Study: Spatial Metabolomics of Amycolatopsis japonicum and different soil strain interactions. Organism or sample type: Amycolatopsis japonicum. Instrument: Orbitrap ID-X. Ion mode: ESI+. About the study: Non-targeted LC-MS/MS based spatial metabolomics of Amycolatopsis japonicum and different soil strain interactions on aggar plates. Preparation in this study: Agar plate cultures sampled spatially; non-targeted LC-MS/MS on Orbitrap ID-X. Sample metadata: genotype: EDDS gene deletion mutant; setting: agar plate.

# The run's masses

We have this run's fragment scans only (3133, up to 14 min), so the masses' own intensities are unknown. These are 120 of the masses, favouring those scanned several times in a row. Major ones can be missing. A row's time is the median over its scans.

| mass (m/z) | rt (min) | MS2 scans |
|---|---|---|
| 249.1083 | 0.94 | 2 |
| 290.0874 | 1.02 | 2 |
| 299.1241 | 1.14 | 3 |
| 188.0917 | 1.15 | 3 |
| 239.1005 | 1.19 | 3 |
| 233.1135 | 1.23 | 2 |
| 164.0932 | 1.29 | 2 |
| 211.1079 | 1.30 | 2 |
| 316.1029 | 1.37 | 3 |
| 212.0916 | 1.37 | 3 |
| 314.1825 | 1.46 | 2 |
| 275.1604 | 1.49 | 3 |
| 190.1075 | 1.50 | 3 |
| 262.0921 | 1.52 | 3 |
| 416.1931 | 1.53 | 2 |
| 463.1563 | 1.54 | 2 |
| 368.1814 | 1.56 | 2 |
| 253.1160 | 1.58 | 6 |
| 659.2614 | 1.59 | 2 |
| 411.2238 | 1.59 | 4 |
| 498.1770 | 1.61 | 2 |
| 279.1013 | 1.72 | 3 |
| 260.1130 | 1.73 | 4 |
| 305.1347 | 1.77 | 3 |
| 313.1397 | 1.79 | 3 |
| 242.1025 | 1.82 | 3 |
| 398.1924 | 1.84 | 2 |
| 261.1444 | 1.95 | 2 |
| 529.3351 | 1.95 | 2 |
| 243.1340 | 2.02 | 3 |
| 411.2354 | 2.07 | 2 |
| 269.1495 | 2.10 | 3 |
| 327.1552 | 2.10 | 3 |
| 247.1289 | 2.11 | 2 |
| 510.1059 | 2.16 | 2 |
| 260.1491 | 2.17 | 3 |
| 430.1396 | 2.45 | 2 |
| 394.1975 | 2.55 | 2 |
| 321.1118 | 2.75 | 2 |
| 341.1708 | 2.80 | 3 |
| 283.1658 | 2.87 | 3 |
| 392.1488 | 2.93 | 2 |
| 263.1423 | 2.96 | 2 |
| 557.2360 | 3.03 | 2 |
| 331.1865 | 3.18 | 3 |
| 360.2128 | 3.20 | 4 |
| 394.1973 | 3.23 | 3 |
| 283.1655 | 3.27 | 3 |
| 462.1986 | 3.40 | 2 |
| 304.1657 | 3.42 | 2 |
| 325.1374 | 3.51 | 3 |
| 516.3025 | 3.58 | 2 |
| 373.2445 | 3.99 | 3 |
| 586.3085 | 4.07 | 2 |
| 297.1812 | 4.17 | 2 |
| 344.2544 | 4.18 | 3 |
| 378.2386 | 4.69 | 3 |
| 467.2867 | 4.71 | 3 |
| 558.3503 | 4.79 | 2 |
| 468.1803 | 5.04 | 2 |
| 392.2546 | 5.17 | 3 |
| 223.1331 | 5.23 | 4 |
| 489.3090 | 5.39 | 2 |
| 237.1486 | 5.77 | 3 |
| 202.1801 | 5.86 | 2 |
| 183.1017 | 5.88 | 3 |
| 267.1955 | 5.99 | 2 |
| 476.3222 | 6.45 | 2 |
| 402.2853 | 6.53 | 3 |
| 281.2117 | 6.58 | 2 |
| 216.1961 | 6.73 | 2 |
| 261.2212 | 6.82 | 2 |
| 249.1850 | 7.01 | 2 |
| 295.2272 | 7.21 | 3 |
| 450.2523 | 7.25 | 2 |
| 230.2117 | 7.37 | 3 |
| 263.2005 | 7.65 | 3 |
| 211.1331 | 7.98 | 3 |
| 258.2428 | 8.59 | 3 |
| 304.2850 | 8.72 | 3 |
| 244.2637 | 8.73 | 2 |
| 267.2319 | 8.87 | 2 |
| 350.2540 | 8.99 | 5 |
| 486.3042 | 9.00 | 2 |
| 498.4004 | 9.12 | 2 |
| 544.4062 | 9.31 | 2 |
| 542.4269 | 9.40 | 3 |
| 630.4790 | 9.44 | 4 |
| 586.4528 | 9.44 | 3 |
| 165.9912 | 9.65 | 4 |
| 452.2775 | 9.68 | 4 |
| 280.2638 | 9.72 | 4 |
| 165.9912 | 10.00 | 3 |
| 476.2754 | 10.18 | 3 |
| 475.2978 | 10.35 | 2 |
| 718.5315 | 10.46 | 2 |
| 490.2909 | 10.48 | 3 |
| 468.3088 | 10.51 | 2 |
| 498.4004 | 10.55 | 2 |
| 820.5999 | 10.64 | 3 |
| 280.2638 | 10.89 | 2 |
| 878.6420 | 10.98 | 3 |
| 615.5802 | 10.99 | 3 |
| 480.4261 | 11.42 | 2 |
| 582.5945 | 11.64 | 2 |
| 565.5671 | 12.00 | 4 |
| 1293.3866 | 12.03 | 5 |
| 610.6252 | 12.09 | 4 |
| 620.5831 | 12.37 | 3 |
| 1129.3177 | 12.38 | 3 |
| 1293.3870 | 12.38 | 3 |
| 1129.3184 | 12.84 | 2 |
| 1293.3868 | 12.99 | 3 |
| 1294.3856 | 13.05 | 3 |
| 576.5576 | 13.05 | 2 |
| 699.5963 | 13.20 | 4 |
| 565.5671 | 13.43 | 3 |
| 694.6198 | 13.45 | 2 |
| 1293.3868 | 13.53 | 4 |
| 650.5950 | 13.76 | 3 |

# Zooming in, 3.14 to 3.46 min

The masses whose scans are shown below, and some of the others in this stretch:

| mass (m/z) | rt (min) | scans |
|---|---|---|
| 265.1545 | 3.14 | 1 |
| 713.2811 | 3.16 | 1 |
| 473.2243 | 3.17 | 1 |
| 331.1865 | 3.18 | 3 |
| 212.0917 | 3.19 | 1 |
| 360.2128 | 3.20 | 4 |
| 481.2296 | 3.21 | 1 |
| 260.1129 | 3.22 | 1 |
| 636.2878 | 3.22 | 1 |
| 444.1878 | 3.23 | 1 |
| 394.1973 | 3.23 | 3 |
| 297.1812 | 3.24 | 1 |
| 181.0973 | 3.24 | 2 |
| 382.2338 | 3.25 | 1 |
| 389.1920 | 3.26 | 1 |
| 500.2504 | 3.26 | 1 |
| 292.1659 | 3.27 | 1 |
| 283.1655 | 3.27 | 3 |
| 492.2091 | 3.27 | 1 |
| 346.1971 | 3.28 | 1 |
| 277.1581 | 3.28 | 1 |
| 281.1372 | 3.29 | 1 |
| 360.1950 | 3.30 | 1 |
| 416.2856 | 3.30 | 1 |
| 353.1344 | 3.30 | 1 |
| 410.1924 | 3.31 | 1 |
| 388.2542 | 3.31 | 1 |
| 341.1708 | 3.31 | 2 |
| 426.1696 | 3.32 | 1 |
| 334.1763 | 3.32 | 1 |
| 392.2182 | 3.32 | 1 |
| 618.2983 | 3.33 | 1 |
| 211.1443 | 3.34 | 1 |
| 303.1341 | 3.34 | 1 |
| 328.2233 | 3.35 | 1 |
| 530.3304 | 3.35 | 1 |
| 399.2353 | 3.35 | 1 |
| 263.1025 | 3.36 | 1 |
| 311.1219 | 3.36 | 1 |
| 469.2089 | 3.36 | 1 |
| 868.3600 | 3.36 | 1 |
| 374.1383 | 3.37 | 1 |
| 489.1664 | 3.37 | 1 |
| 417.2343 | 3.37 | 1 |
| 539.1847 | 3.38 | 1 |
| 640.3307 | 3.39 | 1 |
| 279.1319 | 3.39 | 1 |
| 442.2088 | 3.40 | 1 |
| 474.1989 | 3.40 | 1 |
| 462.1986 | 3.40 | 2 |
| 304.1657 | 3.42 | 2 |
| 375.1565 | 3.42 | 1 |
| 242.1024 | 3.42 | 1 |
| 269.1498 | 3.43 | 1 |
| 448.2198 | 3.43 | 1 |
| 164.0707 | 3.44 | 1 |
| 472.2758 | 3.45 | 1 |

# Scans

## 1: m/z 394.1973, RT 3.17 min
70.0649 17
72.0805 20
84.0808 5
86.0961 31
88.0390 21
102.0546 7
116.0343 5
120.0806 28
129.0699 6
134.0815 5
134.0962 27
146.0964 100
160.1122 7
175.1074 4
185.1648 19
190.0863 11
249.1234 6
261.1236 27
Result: Best ion formula, uncertain: C19H28N3O6+. (p = 0.51).
Annotated peaks:
- 70.0649 = C4H8N+
- 72.0805 = C4H10N+
- 84.0808 = C5H10N+
- 86.0961 = C5H12N+
- 88.0390 = C3H6NO2+
- 102.0546 = C4H8NO2+
- 116.0343 = C4H6NO3+
- 120.0806 = C8H10N+
- 129.0699 = C10H9+
- 134.0815 = C5H12NO3+
- 134.0962 = C9H12N+
- 146.0964 = C10H12N+
- 160.1122 = C11H14N+
- 175.1074 = C7H15N2O3+
- 185.1648 = C10H21N2O+
- 190.0863 = C11H12NO2+
- 249.1234 = C13H17N2O3+
- 261.1236 = C14H17N2O3+

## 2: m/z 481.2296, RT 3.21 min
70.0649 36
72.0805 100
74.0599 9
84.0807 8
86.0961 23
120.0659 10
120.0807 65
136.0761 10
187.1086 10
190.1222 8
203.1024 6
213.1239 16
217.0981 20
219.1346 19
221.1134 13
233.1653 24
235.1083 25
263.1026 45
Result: Ion C22H33N4O8+, likely [M+H]+ of C22H32N4O8; structure open. (p = 0.91). Class: Polypeptides.
Candidates for C22H32N4O8 [M+H]+, with the chance of each:
- CC(C)CC(NC(=O)C(CC(=O)O)NC(=O)C(N)Cc1ccccc1)C(=O)NC(CO)C(=O)O (in silico), p=0.10
- not listed, p=0.90
Annotated peaks:
- 70.0649 = C4H8N+
- 72.0805 = C4H10N+
- 74.0599 = C3H8NO+
- 84.0807 = C5H10N+
- 86.0961 = C5H12N+
- 120.0659 = C4H10NO3+
- 120.0807 = C8H10N+
- 136.0761 = C8H10NO+
- 190.1222 = C12H16NO+
- 203.1024 = C8H15N2O4+
- 213.1239 = C10H17N2O3+
- 219.1346 = C9H19N2O4+
- 221.1134 = C8H17N2O5+
- 233.1653 = C14H21N2O+
- 235.1083 = C12H15N2O3+
- 263.1026 = C13H15N2O4+

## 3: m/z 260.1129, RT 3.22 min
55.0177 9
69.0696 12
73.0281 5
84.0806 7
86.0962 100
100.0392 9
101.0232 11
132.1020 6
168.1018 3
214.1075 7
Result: Ion C11H18NO6+, likely [M+H]+ of C11H17NO6; structure open. (p = 0.98). Class: Carboxylic acids and derivatives.
Annotated peaks:
- 55.0177 = C3H3O+
- 69.0696 = C5H9+
- 73.0281 = C3H5O2+
- 84.0806 = C5H10N+
- 86.0962 = C5H12N+
- 100.0392 = C4H6NO2+
- 101.0232 = C4H5O3+
- 132.1020 = C6H14NO2+
- 214.1075 = C10H16NO4+ loss of CH2O2

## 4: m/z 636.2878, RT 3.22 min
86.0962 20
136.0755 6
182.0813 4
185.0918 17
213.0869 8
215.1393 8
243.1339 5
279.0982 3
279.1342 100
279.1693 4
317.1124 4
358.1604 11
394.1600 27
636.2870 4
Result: Ion C29H42N5O11+, likely [M+H]+ of C29H41N5O11; structure open. (p = 0.99). Class: Polypeptides.
Annotated peaks:
- 86.0962 = C5H12N+
- 136.0755 = C8H10NO+
- 182.0813 = C9H12NO3+
- 185.0918 = C8H13N2O3+
- 213.0869 = C9H13N2O4+
- 215.1393 = C10H19N2O3+
- 243.1339 = C11H19N2O4+
- 279.1342 = C14H19N2O4+
- 317.1124 = C16H17N2O5+
- 358.1604 = C15H24N3O7+
- 394.1600 = C18H24N3O7+
- 636.2870 = precursor

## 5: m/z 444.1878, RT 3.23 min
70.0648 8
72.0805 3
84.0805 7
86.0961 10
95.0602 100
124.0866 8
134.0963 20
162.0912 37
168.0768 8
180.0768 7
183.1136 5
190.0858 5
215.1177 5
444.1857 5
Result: Candidate ion formulas, none certain: C21H26N5O6+, score 0.65. The first would be C21H25N5O6 as [M+H]+. Assuming C21H26N5O6+: assigned ions: 215.1177 C13H15N2O+, 190.0858 C11H12NO2+, 180.0768 C8H10N3O2+, 168.0768 C7H10N3O2+, 162.0912 C10H12NO+, 134.0963 C9H12N+, 124.0866 C6H10N3+, 95.0602 C5H7N2+, 86.0961 C5H12N+, 84.0805 C5H10N+, 70.0648 C4H8N+.

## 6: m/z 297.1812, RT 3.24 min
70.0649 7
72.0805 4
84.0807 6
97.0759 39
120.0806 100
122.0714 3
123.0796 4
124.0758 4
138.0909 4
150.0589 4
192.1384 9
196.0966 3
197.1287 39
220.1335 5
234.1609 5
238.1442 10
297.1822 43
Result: Best ion formula, uncertain: C15H25N2O4+. This ion alone may not settle the call. (p = 0.71).
Annotated peaks:
- 70.0649 = C4H8N+
- 84.0807 = C5H10N+
- 97.0759 = C5H9N2+
- 120.0806 = C8H10N+
- 124.0758 = C7H10NO+
- 192.1384 = C12H18NO+
- 197.1287 = C10H17N2O2+
- 220.1335 = C13H18NO2+ loss of C2H7NO2
- 238.1442 = C13H20NO3+ loss of C2H5NO
- 297.1822 = precursor

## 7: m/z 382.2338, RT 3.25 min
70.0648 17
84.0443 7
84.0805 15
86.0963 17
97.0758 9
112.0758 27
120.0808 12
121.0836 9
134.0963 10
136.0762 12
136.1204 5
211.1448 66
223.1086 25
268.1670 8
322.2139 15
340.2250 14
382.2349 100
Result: Small ions: 136.0762 C8H10NO+, 134.0963 C9H12N+, 120.0808 C8H10N+, 112.0758 C6H10NO+, 97.0758 C5H9N2+, 86.0963 C5H12N+, 84.0805 C5H10N+, 84.0443 C4H6NO+, 70.0648 C4H8N+. Possible markers: 136.0762 (tyrosine immonium), 120.0808 (phenylalanine immonium), 86.0963 (leucine or isoleucine immonium).

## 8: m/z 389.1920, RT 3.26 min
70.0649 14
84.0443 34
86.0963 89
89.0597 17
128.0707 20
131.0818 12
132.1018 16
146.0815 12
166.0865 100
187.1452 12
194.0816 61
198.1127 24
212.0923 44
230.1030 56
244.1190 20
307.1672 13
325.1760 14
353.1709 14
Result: Ion C17H29N2O8+, likely [M+H]+ of C17H28N2O8; structure open. (p = 0.98). Class: Carboxylic acids and derivatives.
Annotated peaks:
- 70.0649 = C4H8N+
- 84.0443 = C4H6NO+
- 86.0963 = C5H12N+
- 89.0597 = C4H9O2+
- 128.0707 = C6H10NO2+
- 131.0818 = C5H11N2O2+
- 132.1018 = C6H14NO2+
- 146.0815 = C6H12NO3+
- 166.0865 = C9H12NO2+
- 194.0816 = C10H12NO3+
- 198.1127 = C10H16NO3+
- 212.0923 = C10H14NO4+
- 230.1030 = C10H16NO5+
- 325.1760 = C16H25N2O5+ loss of CH2O2 + H2O
- 353.1709 = C17H25N2O6+ loss of 2 H2O

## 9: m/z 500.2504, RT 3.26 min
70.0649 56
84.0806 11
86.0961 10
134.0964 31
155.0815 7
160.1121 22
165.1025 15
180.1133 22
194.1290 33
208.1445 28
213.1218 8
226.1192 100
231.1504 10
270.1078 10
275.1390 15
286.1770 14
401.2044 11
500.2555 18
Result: Small ions: 165.1025 C9H13N2O+, 160.1121 C11H14N+, 155.0815 C7H11N2O2+, 134.0964 C9H12N+, 86.0961 C5H12N+, 84.0806 C5H10N+, 70.0649 C4H8N+. Possible markers: 70.0649 (proline immonium). Candidate ion formulas, none certain: C25H34N5O6+, score 0.12.

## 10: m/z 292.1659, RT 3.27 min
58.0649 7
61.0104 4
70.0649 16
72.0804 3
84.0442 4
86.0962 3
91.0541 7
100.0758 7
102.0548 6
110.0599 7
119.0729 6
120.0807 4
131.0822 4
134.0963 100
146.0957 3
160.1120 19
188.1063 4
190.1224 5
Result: Candidate ion formulas, none certain: C15H22N3O3+, score 0.66. Assuming C15H22N3O3+: fragment formulas: 190.1224 C12H16NO+, 188.1063 C12H14NO+, 160.1120 C11H14N+, 134.0963 C9H12N+, 120.0807 C8H10N+, 110.0599 C6H8NO+, 102.0548 C4H8NO2+, 100.0758 C5H10NO+, 91.0541 C7H7+, 84.0442 C4H6NO+, 70.0649 C4H8N+, 58.0649 C3H8N+.

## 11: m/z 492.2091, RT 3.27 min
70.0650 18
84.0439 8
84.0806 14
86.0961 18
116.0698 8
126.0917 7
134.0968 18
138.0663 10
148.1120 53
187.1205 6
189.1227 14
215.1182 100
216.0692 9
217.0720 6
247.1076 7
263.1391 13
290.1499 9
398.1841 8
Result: Small ions: 148.1120 C10H14N+, 138.0663 C6H8N3O+, 134.0968 C9H12N+, 126.0917 C7H12NO+, 86.0961 C5H12N+, 84.0806 C5H10N+, 84.0439 C4H6NO+, 70.0650 C4H8N+. Possible markers: 86.0961 (leucine or isoleucine immonium), 70.0650 (proline immonium). Candidate ion formulas, none certain: C22H30N5O8+, score 0.11.

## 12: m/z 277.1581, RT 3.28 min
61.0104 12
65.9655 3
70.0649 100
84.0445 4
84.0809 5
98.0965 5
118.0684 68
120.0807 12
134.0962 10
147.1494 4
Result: Ion C12H25N2O3S+, likely [M+H]+ of C12H24N2O3S; structure open. (p = 0.98). Class: Carboxylic acids and derivatives.
Annotated peaks:
- 61.0104 = C2H5S+
- 70.0649 = C4H8N+
- 84.0445 = C4H6NO+
- 84.0809 = C5H10N+
- 98.0965 = C6H12N+
- 118.0684 = C5H12NS+
- 120.0807 = C8H10N+
- 134.0962 = C9H12N+

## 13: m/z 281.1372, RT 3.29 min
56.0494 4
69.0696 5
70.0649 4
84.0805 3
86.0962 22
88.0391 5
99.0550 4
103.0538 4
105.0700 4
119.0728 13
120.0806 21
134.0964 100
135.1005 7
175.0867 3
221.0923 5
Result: Small ions: 134.0964 C9H12N+, 120.0806 C8H10N+, 88.0391 C3H6NO2+, 86.0962 C5H12N+, 69.0696 C5H9+. Possible markers: 120.0806 (phenylalanine immonium), 86.0962 (leucine or isoleucine immonium).

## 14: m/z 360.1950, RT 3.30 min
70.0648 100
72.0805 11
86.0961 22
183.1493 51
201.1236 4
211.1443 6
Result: Ion C16H30N3O4S+, likely [M+H]+ of C16H29N3O4S; structure open. (p = 0.95). Class: Carboxylic acids and derivatives.
Candidates for C16H29N3O4S [M+H]+, with the chance of each:
- Ile-Met-Pro, CCC(C)C(N)C(=O)NC(CCSC)C(=O)N1CCCC1C(=O)O, p=0.10
- not listed, p=0.90
Annotated peaks:
- 70.0648 = C4H8N+
- 72.0805 = C4H10N+
- 86.0961 = C5H12N+
- 183.1493 = C10H19N2O+
- 201.1236 = C9H17N2O3+
- 211.1443 = C11H19N2O2+

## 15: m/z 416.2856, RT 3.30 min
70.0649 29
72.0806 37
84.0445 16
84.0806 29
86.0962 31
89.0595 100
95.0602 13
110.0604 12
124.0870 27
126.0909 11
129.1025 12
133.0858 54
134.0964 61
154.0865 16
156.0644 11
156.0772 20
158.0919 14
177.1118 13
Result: Best ion formula, uncertain: C18H42NO9+. (p = 0.82). Class: Organooxygen compounds. A better scan would help confirm this.
Annotated peaks:
- 89.0595 = C4H9O2+
- 133.0858 = C6H13O3+
- 154.0865 = C8H12NO2+
- 156.0644 = C7H10NO3+
- 177.1118 = C8H17O4+

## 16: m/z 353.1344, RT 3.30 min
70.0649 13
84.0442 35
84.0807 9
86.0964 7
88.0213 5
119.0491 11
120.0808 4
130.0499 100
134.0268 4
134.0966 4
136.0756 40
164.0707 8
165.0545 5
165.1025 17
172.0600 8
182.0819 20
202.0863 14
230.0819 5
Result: Ion C16H21N2O7+, likely [M+H]+ of C16H20N2O7; structure open. (p = 0.95). Class: Carboxylic acids and derivatives.
Candidates for C16H20N2O7 [M+H]+, with the chance of each:
- CC(=O)NC(CCC(=O)NC(Cc1ccc(O)cc1)C(=O)O)C(=O)O (in silico), p=0.21
- not listed, p=0.79
Annotated peaks:
- 70.0649 = C4H8N+
- 84.0442 = C4H6NO+
- 84.0807 = C5H10N+
- 86.0964 = C5H12N+
- 119.0491 = C8H7O+
- 120.0808 = C8H10N+
- 130.0499 = C5H8NO3+
- 134.0966 = C9H12N+
- 136.0756 = C8H10NO+
- 164.0707 = C9H10NO2+
- 165.0545 = C9H9O3+
- 165.1025 = C9H13N2O+
- 172.0600 = C7H10NO4+
- 182.0819 = C9H12NO3+
- 202.0863 = C12H12NO2+
- 230.0819 = C13H12NO3+

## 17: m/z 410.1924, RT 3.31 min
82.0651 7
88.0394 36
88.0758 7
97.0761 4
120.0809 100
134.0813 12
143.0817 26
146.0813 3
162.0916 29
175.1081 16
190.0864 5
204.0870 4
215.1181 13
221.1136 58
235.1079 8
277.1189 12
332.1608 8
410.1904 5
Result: Ion C19H28N3O7+, likely [M+H]+ of C19H27N3O7; structure open. (p = 0.97). Class: Carboxylic acids and derivatives.
Annotated peaks:
- 82.0651 = C5H8N+
- 88.0394 = C3H6NO2+
- 88.0758 = C4H10NO+
- 120.0809 = C8H10N+
- 134.0813 = C5H12NO3+
- 143.0817 = C6H11N2O2+
- 162.0916 = C10H12NO+
- 175.1081 = C7H15N2O3+
- 190.0864 = C11H12NO2+
- 204.0870 = C8H14NO5+
- 215.1181 = C13H15N2O+
- 221.1136 = C8H17N2O5+
- 235.1079 = C12H15N2O3+
- 277.1189 = C14H17N2O4+
- 332.1608 = C17H22N3O4+ loss of C2H6O3
- 410.1904 = precursor

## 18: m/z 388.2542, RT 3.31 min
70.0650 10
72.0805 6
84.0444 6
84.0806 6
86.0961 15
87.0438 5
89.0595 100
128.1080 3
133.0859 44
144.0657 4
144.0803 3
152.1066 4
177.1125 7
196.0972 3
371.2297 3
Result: Likely Octaethylene glycol, OCCOCCOCCOCCOCCOCCOCCOCCO (C16H34O9, [M+NH4]+). (p = 0.89). Class: Organooxygen compounds.
Candidates for C16H34O9 [M+NH4]+, with the chance of each:
- Octaethylene glycol, OCCOCCOCCOCCOCCOCCOCCOCCO, p=0.89
- not listed, p=0.11
Annotated peaks:
- 87.0438 = C4H7O2+
- 89.0595 = C4H9O2+
- 133.0859 = C6H13O3+
- 177.1125 = C8H17O4+

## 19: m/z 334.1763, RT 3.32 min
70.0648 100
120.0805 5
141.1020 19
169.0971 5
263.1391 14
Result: Likely Ala-Pro-Phe, CC(N)C(=O)N1CCCC1C(=O)NC(Cc1ccccc1)C(=O)O or a close isomer (C17H23N3O4, [M+H]+). (p = 0.75). Class: Polypeptides.
Annotated peaks:
- 70.0648 = C4H8N+
- 120.0805 = C8H10N+
- 141.1020 = C7H13N2O+
- 169.0971 = C8H13N2O2+
- 263.1391 = C14H19N2O3+ loss of C3H5NO

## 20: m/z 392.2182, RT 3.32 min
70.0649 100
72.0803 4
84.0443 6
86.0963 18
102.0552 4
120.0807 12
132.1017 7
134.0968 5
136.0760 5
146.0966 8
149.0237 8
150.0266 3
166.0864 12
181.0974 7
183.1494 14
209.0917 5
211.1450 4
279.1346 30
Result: [M+H]+ of C20H29N3O5; a weak lead is Ile-Pro-Tyr, CCC(C)C(N)C(=O)N1CCCC1C(=O)NC(Cc1ccc(O)cc1)C(=O)O or something close to it. (p = 0.52). Class: Carboxylic acids and derivatives.
Candidates for C20H29N3O5 [M+H]+, with the chance of each:
- Ile-Pro-Tyr, CCC(C)C(N)C(=O)N1CCCC1C(=O)NC(Cc1ccc(O)cc1)C(=O)O, p=0.29
- Leu-Pro-Tyr, CC(C)CC(N)C(=O)N1CCCC1C(=O)NC(Cc1ccc(O)cc1)C(=O)O, p=0.15
- not listed, p=0.56
Annotated peaks:
- 70.0649 = C4H8N+
- 84.0443 = C4H6NO+
- 86.0963 = C5H12N+
- 120.0807 = C8H10N+
- 132.1017 = C6H14NO2+
- 134.0968 = C9H12N+
- 136.0760 = C8H10NO+
- 146.0966 = C10H12N+
- 149.0237 = C8H5O3+
- 166.0864 = C9H12NO2+
- 181.0974 = C9H13N2O2+
- 183.1494 = C10H19N2O+
- 209.0917 = C10H13N2O3+
- 279.1346 = C14H19N2O4+

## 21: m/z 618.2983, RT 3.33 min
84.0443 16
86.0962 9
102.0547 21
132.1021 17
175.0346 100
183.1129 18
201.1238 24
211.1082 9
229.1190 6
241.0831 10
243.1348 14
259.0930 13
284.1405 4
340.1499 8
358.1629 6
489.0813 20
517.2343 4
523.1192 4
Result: Ion C26H44N5O12+, likely [M+H]+ of C26H43N5O12; structure open. (p = 0.97).
Annotated peaks:
- 84.0443 = C4H6NO+
- 86.0962 = C5H12N+
- 102.0547 = C4H8NO2+
- 132.1021 = C6H14NO2+
- 175.0346 = C5H7N2O5+
- 183.1129 = C9H15N2O2+
- 201.1238 = C9H17N2O3+
- 211.1082 = C10H15N2O3+
- 229.1190 = C10H17N2O4+
- 259.0930 = C10H15N2O6+
- 340.1499 = C15H22N3O6+

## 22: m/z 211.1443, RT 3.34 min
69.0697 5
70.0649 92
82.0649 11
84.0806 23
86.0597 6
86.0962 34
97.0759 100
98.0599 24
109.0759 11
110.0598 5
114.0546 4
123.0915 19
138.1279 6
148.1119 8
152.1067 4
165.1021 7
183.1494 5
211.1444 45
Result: The ion is C11H19N2O2+. (p = 1.00).
Candidates for C11H18N2O2 [M+H]+, with the chance of each:
- Cyclo(proline-leucine), CC(C)CC1NC(=O)C2CCCN2C1=O, p=0.46
- not listed, p=0.54
Annotated peaks:
- 69.0697 = C5H9+
- 70.0649 = C4H8N+
- 82.0649 = C5H8N+
- 84.0806 = C5H10N+
- 86.0597 = C4H8NO+
- 86.0962 = C5H12N+
- 97.0759 = C5H9N2+
- 98.0599 = C5H8NO+
- 109.0759 = C6H9N2+
- 110.0598 = C6H8NO+
- 114.0546 = C5H8NO2+ loss of C6H11N
- 123.0915 = C7H11N2+ loss of C4H8O2
- 138.1279 = C9H16N+ loss of C2H3NO2
- 148.1119 = C10H14N+ loss of CH5NO2
- 165.1021 = C9H13N2O+ loss of C2H6O
- 183.1494 = C10H19N2O+ loss of CO
- 211.1444 = precursor

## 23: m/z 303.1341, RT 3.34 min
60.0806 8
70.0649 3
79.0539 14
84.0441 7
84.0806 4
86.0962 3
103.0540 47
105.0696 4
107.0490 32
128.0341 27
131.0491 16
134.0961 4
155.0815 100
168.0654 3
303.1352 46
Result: Ion C16H19N2O4+, likely [M+H]+ of C16H18N2O4; structure open. (p = 0.82).
Annotated peaks:
- 60.0806 = C3H10N+
- 79.0539 = C6H7+
- 84.0441 = C4H6NO+
- 103.0540 = C8H7+
- 105.0696 = C8H9+
- 107.0490 = C7H7O+
- 128.0341 = C5H6NO3+
- 131.0491 = C9H7O+
- 155.0815 = C7H11N2O2+
- 303.1352 = precursor

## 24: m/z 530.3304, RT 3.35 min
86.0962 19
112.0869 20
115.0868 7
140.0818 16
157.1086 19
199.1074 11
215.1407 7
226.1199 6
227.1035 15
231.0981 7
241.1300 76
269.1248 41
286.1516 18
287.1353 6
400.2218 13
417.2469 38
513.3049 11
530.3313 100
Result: Ion C23H44N7O7+, likely [M+H]+ of C23H43N7O7; structure open. (p = 0.99).
Annotated peaks:
- 86.0962 = C5H12N+
- 112.0869 = C5H10N3+
- 115.0868 = C5H11N2O+
- 140.0818 = C6H10N3O+
- 157.1086 = C6H13N4O+
- 199.1074 = C9H15N2O3+
- 227.1035 = C11H11N6+
- 241.1300 = C10H17N4O3+
- 269.1248 = C11H17N4O4+
- 286.1516 = C11H20N5O4+
- 287.1353 = C11H19N4O5+
- 530.3313 = precursor

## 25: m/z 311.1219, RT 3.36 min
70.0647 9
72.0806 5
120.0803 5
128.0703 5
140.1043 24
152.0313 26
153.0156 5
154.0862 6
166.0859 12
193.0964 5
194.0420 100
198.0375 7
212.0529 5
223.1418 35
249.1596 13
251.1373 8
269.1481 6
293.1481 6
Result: Ion C12H20N2NaO6+, likely [M+Na]+ of C12H20N2O6; structure open. (p = 0.87). Class: Carboxylic acids and derivatives. This ion alone may not settle the call.
Annotated peaks:
- 70.0647 = C4H8N+
- 72.0806 = C4H10N+
- 120.0803 = C8H10N+
- 128.0703 = C6H10NO2+
- 140.1043 = C6H15NNaO+
- 152.0313 = C5H7NNaO3+
- 153.0156 = C5H6NaO4+
- 154.0862 = C8H12NO2+
- 166.0859 = C9H12NO2+
- 193.0964 = C10H13N2O2+
- 194.0420 = C7H9NNaO4+
- 198.0375 = C6H9NNaO5+
- 212.0529 = C7H11NNaO5+ loss of C5H9NO
- 223.1418 = C10H20N2NaO2+ loss of C2O4

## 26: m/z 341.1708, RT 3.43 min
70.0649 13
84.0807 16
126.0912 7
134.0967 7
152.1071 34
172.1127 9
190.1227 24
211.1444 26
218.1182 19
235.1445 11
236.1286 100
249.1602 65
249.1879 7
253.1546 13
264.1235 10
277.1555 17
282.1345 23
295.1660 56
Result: Ion C16H25N2O6+, likely [M+H]+ of C16H24N2O6; structure open. (p = 0.87). Class: Carboxylic acids and derivatives.
Annotated peaks:
- 70.0649 = C4H8N+
- 84.0807 = C5H10N+
- 126.0912 = C7H12NO+
- 134.0967 = C9H12N+
- 152.1071 = C9H14NO+
- 172.1127 = C12H14N+
- 190.1227 = C12H16NO+
- 211.1444 = C11H19N2O2+
- 218.1182 = C13H16NO2+
- 235.1445 = C13H19N2O2+
- 236.1286 = C13H18NO3+
- 249.1602 = C14H21N2O2+ loss of C2H4O4
- 253.1546 = C13H21N2O3+ loss of C3H4O3
- 264.1235 = C14H18NO4+ loss of C2H7NO2
- 277.1555 = C15H21N2O3+ loss of CH2O2 + H2O
- 282.1345 = C14H20NO5+ loss of C2H5NO
- 295.1660 = C15H23N2O4+ loss of CH2O2

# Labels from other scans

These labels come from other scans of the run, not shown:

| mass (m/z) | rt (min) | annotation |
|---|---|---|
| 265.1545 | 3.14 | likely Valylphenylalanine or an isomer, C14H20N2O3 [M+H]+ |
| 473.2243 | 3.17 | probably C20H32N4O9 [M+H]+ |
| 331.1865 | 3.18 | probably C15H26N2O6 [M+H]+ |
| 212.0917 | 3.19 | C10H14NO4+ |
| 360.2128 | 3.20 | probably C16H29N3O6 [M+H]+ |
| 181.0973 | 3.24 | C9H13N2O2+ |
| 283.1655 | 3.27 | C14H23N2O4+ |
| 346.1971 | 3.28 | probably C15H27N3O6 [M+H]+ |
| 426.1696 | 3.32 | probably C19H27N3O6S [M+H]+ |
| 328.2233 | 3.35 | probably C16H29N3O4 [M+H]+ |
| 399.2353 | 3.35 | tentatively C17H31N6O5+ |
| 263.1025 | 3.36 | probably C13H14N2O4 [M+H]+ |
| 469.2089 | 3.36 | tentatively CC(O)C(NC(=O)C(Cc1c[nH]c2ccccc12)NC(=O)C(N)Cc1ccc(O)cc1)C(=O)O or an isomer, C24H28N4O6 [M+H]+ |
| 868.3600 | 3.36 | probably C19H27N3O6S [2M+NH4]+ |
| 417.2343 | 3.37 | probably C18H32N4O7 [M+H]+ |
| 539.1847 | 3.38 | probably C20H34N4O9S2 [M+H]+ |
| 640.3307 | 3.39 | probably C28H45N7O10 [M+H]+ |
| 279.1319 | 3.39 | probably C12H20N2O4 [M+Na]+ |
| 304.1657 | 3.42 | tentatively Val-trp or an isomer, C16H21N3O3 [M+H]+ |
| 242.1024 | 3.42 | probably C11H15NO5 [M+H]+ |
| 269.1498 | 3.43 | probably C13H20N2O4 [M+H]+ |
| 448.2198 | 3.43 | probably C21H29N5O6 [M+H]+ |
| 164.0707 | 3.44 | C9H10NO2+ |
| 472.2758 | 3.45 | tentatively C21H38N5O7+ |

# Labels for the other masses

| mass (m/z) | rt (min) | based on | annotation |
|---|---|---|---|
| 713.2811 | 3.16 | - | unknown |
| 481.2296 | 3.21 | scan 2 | probably C22H32N4O8 [M+H]+ |
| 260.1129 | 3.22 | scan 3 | probably C11H17NO6 [M+H]+ |
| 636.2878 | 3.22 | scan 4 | probably C29H41N5O11 [M+H]+ |
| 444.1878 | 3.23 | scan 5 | unknown |
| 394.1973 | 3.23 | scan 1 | tentatively C19H28N3O6+ |
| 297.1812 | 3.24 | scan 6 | tentatively C15H25N2O4+ |
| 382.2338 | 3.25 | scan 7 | unknown |
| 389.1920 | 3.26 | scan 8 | probably C17H28N2O8 [M+H]+ |
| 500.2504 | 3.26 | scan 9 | unknown |
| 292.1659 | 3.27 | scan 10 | unknown |
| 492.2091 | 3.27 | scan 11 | unknown |
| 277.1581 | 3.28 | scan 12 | probably C12H24N2O3S [M+H]+ |
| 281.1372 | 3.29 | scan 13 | unknown |
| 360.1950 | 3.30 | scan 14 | probably C16H29N3O4S [M+H]+ |
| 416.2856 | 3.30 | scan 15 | tentatively C18H42NO9+ |
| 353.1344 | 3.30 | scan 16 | probably C16H20N2O7 [M+H]+ |
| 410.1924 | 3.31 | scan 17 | probably C19H27N3O7 [M+H]+ |
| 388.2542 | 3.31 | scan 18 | likely Octaethylene glycol, C16H34O9 [M+NH4]+, usually a lab contaminant |
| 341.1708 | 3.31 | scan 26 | probably C16H24N2O6 [M+H]+ |
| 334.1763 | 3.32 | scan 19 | likely Ala-Pro-Phe or an isomer, C17H23N3O4 [M+H]+ |
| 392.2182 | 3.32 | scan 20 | tentatively Ile-Pro-Tyr or an isomer, C20H29N3O5 [M+H]+ |
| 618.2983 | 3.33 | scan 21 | probably C26H43N5O12 [M+H]+ |
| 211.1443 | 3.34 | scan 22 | C11H19N2O2+ |
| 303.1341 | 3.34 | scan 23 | probably C16H18N2O4 [M+H]+ |
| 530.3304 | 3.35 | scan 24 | probably C23H43N7O7 [M+H]+ |
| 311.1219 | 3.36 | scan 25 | probably C12H20N2O6 [M+Na]+ |
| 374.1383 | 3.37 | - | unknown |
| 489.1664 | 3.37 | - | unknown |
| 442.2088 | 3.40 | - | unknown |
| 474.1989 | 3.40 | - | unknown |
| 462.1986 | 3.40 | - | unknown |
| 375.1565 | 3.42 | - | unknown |